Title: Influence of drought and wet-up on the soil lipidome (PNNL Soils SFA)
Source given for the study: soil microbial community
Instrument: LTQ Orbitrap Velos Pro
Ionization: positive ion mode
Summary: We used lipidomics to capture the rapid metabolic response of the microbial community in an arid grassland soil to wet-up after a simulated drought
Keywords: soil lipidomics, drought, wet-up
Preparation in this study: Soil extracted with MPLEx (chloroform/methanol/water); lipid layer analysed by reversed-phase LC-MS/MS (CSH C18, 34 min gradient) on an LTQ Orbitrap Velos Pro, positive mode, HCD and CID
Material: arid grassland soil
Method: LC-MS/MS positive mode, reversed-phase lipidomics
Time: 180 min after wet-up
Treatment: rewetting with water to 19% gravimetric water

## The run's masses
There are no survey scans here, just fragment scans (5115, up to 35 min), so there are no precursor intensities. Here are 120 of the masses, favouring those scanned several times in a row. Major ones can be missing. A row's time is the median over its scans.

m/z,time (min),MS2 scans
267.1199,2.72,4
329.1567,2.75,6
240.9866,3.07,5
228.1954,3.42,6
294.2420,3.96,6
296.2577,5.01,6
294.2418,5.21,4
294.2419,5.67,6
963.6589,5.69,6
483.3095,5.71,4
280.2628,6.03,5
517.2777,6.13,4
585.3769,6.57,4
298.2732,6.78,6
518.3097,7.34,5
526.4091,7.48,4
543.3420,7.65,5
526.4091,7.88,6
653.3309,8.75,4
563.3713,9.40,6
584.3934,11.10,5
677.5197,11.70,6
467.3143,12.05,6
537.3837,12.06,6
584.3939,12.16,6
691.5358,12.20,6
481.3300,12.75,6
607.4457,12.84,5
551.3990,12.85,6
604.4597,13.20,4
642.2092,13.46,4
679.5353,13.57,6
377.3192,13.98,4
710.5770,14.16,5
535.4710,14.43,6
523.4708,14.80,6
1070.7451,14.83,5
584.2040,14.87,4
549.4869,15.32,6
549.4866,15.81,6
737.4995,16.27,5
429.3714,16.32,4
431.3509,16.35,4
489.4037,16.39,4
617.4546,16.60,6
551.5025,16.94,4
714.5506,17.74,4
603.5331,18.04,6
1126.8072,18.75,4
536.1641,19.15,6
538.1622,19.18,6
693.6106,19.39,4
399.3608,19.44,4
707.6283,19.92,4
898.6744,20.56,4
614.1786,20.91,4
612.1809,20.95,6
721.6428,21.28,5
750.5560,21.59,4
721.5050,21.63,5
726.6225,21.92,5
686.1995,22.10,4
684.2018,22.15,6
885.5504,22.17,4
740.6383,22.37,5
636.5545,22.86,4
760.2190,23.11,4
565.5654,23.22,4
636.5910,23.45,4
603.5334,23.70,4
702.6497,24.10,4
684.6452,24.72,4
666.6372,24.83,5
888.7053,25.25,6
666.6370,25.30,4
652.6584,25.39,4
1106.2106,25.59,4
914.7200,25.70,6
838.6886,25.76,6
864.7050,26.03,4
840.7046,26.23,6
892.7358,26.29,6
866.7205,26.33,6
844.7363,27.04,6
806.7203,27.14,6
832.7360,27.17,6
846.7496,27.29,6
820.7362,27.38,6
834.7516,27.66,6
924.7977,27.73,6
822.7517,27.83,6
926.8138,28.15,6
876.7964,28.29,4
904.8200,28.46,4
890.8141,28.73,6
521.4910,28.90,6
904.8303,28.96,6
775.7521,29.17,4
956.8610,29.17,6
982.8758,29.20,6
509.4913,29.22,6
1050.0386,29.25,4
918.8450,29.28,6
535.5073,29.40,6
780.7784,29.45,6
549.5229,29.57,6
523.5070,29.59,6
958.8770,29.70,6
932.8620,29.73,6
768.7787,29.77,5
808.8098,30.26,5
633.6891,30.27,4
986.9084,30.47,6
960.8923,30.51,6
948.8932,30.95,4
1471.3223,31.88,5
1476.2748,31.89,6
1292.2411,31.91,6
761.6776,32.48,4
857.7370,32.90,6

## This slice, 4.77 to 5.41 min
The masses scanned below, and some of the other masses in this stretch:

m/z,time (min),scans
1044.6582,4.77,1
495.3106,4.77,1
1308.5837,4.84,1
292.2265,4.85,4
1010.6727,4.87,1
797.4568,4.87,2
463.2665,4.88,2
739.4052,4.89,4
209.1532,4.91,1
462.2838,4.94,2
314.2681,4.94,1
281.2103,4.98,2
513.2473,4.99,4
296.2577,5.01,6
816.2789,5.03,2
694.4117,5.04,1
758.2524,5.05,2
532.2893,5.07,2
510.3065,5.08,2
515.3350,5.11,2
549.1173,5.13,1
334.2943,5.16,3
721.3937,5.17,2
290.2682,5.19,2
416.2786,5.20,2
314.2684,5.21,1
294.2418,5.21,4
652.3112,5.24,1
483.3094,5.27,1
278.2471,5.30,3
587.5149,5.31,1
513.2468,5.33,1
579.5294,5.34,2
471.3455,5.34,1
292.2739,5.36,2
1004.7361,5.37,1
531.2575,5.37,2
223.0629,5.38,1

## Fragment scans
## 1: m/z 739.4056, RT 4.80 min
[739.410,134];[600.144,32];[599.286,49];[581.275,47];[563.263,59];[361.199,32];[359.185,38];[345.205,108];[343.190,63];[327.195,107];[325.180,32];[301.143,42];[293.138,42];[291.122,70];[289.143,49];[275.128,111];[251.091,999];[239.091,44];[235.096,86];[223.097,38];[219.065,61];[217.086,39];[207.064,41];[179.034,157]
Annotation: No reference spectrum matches. Formula candidates: C42H59O11+, score 0.45.

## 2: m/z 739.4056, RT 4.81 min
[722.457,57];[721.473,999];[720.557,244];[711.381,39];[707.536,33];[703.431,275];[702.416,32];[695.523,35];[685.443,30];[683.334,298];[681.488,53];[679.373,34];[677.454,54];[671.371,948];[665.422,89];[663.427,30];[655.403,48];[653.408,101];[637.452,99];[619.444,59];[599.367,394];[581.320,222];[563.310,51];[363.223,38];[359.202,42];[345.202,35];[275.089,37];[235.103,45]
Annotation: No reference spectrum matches. No formula scored well. Losses from the precursor: HCl to 703.431, C3H2O3 to 653.408.

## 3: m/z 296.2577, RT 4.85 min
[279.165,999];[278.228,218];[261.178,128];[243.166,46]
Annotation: Composition C18H34NO2+; not identified further. A better scan would help confirm this. Much of the strong signal is not assigned to this ion.

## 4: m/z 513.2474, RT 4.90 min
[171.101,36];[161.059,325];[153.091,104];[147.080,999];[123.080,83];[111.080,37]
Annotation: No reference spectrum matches. Formula candidates: C29H37O8+, score 0.87. The first would be C29H36O8 as [M+H]+. Under C29H37O8+: assigned ions: 161.059 C10H9O2+, 153.091 C9H13O2+, 147.080 C10H11O+.

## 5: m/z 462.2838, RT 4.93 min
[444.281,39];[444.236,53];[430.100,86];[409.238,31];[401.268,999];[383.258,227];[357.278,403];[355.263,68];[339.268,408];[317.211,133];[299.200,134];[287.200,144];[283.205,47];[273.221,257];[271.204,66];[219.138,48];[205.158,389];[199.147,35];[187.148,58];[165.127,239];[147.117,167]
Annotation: Fragment formulas: 401.268 C25H37O4+, 357.278 C24H37O2+, 339.268 C24H35O+. Ion formula probably C26H40NO6+.

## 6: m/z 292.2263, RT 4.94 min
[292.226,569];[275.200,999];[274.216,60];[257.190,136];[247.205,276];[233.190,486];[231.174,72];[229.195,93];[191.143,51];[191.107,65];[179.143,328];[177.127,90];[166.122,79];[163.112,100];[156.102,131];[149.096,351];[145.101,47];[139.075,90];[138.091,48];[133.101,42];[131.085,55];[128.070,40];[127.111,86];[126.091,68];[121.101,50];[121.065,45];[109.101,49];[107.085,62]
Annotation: Assigned ions: 275.200 C18H27O2+, 233.190 C16H25O+. Ion formula probably C18H30NO2+.

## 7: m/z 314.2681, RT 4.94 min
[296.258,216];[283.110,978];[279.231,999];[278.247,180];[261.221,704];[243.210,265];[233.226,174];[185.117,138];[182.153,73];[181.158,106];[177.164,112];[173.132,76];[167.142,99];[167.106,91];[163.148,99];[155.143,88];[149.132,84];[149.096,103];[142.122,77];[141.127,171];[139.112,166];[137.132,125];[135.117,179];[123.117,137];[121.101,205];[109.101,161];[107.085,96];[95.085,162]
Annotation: Fragment formulas: 296.258 C18H34NO2+, 279.231 C18H31O2+, 261.221 C18H29O+, 243.210 C18H27+. Composition C18H36NO3+; not identified further.

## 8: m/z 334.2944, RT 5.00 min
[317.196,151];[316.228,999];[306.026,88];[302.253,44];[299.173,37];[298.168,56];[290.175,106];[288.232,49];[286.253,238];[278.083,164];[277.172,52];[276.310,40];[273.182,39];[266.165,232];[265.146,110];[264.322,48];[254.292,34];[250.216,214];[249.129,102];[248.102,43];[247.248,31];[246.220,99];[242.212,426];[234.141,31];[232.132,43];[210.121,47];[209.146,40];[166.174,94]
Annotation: Ion formula probably C18H40NO4+. A better scan would help confirm this. Much of the strong signal is not assigned to this ion.

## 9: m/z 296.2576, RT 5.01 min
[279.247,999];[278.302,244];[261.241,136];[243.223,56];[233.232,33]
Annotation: Composition C18H34NO2+; not identified further. A better scan would help confirm this. Much of the strong signal is not assigned to this ion.

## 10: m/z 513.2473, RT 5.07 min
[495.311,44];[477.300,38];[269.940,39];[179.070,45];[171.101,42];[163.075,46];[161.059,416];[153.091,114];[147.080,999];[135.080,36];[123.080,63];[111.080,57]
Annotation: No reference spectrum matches. Formula candidates: C29H37O8+, score 0.69. Under C29H37O8+: fragment formulas: 161.059 C10H9O2+, 153.091 C9H13O2+, 147.080 C10H11O+, 123.080 C8H11O+.

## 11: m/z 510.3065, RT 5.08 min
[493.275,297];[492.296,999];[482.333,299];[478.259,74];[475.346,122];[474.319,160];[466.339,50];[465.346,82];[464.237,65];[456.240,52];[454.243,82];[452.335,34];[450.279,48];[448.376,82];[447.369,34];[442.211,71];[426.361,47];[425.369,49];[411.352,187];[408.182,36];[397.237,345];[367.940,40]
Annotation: Assigned ions: 492.296 C28H38N5O3+, 454.243 C24H32N5O4+. Ion formula probably C28H40N5O4+.

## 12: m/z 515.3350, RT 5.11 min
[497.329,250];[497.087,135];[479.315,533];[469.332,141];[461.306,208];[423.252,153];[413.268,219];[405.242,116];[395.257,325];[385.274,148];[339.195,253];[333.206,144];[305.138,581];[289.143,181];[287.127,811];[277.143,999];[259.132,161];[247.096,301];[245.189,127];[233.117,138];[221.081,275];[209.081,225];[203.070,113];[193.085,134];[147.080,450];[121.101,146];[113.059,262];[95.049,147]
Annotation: Assigned ions: 287.127 C17H19O4+, 277.143 C16H21O4+. Composition C31H47O6+; not identified further.

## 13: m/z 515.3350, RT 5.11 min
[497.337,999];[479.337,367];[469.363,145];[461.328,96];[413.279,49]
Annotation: Composition C31H47O6+; not identified further. A better scan would help confirm this. Much of the strong signal is not assigned to this ion.

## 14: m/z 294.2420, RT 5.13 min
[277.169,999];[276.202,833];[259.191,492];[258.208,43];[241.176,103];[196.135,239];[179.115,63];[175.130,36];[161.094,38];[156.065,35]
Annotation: Composition C18H32NO2+; not identified further. A better scan would help confirm this. Much of the strong signal is not assigned to this ion.

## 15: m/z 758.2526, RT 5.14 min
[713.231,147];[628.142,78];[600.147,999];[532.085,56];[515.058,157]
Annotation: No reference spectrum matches. Formula candidates: C39H40N3O13+, score 0.14. Losses from the precursor: CH3NO to 713.231.

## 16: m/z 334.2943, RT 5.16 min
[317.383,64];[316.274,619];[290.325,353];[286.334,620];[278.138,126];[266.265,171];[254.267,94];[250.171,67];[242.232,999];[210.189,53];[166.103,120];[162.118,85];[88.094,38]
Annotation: Ion formula probably C18H40NO4+. A better scan would help confirm this.

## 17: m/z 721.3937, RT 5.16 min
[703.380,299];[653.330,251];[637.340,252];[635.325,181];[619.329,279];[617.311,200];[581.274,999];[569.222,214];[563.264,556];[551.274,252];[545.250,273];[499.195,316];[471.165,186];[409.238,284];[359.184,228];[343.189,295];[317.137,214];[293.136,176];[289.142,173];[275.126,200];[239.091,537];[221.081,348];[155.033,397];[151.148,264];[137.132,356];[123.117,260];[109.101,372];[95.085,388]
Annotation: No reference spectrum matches. Formula candidates: C43H53N4O6+, score 0.16. Losses from the precursor: C5H8 to 653.330. Fragments with one fitting formula: 151.148 C11H19+, 137.132 C10H17+, 123.117 C9H15+, 109.101 C8H13+, 95.085 C7H11+.

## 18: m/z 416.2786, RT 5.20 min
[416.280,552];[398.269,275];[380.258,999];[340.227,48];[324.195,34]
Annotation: Assigned product ions: 398.269 C25H36NO3+, 380.258 C25H34NO2+, 340.227 C22H30NO2+. Tentatively CC=C(C)C1C=CC2CC(C)CC(C)C2C1C(O)=C1C(=O)NC(CC(C)(C)O)C1=O (C25H37NO4, [M+H]+).
Ranked candidates for C25H37NO4 [M+H]+:
  0.54 CC=C(C)C1C=CC2CC(C)CC(C)C2C1C(O)=C1C(=O)NC(CC(C)(C)O)C1=O
  0.46 something else

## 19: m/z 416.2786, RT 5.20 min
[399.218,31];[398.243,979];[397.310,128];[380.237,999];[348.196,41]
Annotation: Composition C25H38NO4+; not identified further. A better scan would help confirm this.

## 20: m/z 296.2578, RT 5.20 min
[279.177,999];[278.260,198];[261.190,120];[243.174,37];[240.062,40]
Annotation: Composition C18H34NO2+; not identified further. A better scan would help confirm this. Much of the strong signal is not assigned to this ion.

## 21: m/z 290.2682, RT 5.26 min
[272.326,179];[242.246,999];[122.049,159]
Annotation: Ion C16H36NO3+, likely [M+H]+ of C16H35NO3; structure open.
Ranked candidates for C16H32O3 [M+NH4]+:
  0.15 16-hydroxypalmitic acid, O=C(O)CCCCCCCCCCCCCCCO
  0.04 hydroxyhexadecanoate, CCCCCCCCCCCCCCC(O)C(=O)O
  0.81 something else

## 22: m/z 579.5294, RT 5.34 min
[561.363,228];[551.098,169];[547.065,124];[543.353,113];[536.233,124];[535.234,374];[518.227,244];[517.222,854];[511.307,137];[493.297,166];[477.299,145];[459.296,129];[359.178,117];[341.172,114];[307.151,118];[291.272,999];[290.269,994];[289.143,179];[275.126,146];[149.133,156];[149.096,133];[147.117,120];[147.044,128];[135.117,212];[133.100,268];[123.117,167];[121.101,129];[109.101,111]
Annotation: The ion at 290.269 would be the monomer if this is a proton-bound dimer. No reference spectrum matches. No formula scored well. Fragments with one fitting formula: 149.133 C11H17+, 149.096 C10H13O+, 135.117 C10H15+, 133.100 C10H13+, 123.117 C9H15+.

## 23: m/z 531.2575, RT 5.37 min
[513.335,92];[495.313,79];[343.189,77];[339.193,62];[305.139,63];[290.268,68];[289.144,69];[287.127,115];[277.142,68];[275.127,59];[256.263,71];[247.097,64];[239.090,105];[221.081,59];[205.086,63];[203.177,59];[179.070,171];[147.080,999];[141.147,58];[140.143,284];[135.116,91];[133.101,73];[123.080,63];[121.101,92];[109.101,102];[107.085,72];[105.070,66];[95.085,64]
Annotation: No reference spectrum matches. No formula scored well. Fragments with one fitting formula: 140.143 C9H18N+, 135.116 C10H15+, 133.101 C10H13+, 121.101 C9H13+, 109.101 C8H13+.

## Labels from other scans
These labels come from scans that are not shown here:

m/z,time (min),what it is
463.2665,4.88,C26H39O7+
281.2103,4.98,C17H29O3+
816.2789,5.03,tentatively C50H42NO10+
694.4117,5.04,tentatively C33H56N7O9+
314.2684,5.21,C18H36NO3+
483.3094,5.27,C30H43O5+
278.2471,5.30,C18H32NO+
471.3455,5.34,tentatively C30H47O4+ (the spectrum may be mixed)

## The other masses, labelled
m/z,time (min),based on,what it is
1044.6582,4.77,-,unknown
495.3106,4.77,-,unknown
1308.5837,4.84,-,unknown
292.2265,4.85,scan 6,tentatively C18H30NO2+
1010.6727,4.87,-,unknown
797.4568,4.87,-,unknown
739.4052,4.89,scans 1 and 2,unknown
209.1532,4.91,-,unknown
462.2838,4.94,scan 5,tentatively C26H40NO6+
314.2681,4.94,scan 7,C18H36NO3+
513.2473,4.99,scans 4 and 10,unknown
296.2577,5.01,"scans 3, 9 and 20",probably C18H34NO2+ (the spectrum may be mixed)
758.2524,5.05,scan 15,unknown
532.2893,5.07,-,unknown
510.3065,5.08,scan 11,tentatively C28H40N5O4+
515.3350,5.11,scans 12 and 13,C31H47O6+
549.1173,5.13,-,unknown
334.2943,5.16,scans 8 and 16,tentatively C18H40NO4+ (the spectrum may be mixed)
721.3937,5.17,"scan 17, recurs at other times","unknown (perhaps background, or a peak's tail)"
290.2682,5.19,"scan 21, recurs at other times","probably C16H35NO3 [M+H]+ (perhaps background, or a peak's tail)"
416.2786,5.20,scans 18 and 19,"tentatively CC=C(C)C1C=CC2CC(C)CC(C)C2C1C(O)=C1C(=O)NC(CC(C)(C)O)C1=O, C25H37NO4 [M+H]+"
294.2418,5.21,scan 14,probably C18H32NO2+ (the spectrum may be mixed)
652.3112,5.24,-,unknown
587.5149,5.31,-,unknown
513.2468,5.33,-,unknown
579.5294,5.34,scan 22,unknown
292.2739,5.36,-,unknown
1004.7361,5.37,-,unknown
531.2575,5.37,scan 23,unknown
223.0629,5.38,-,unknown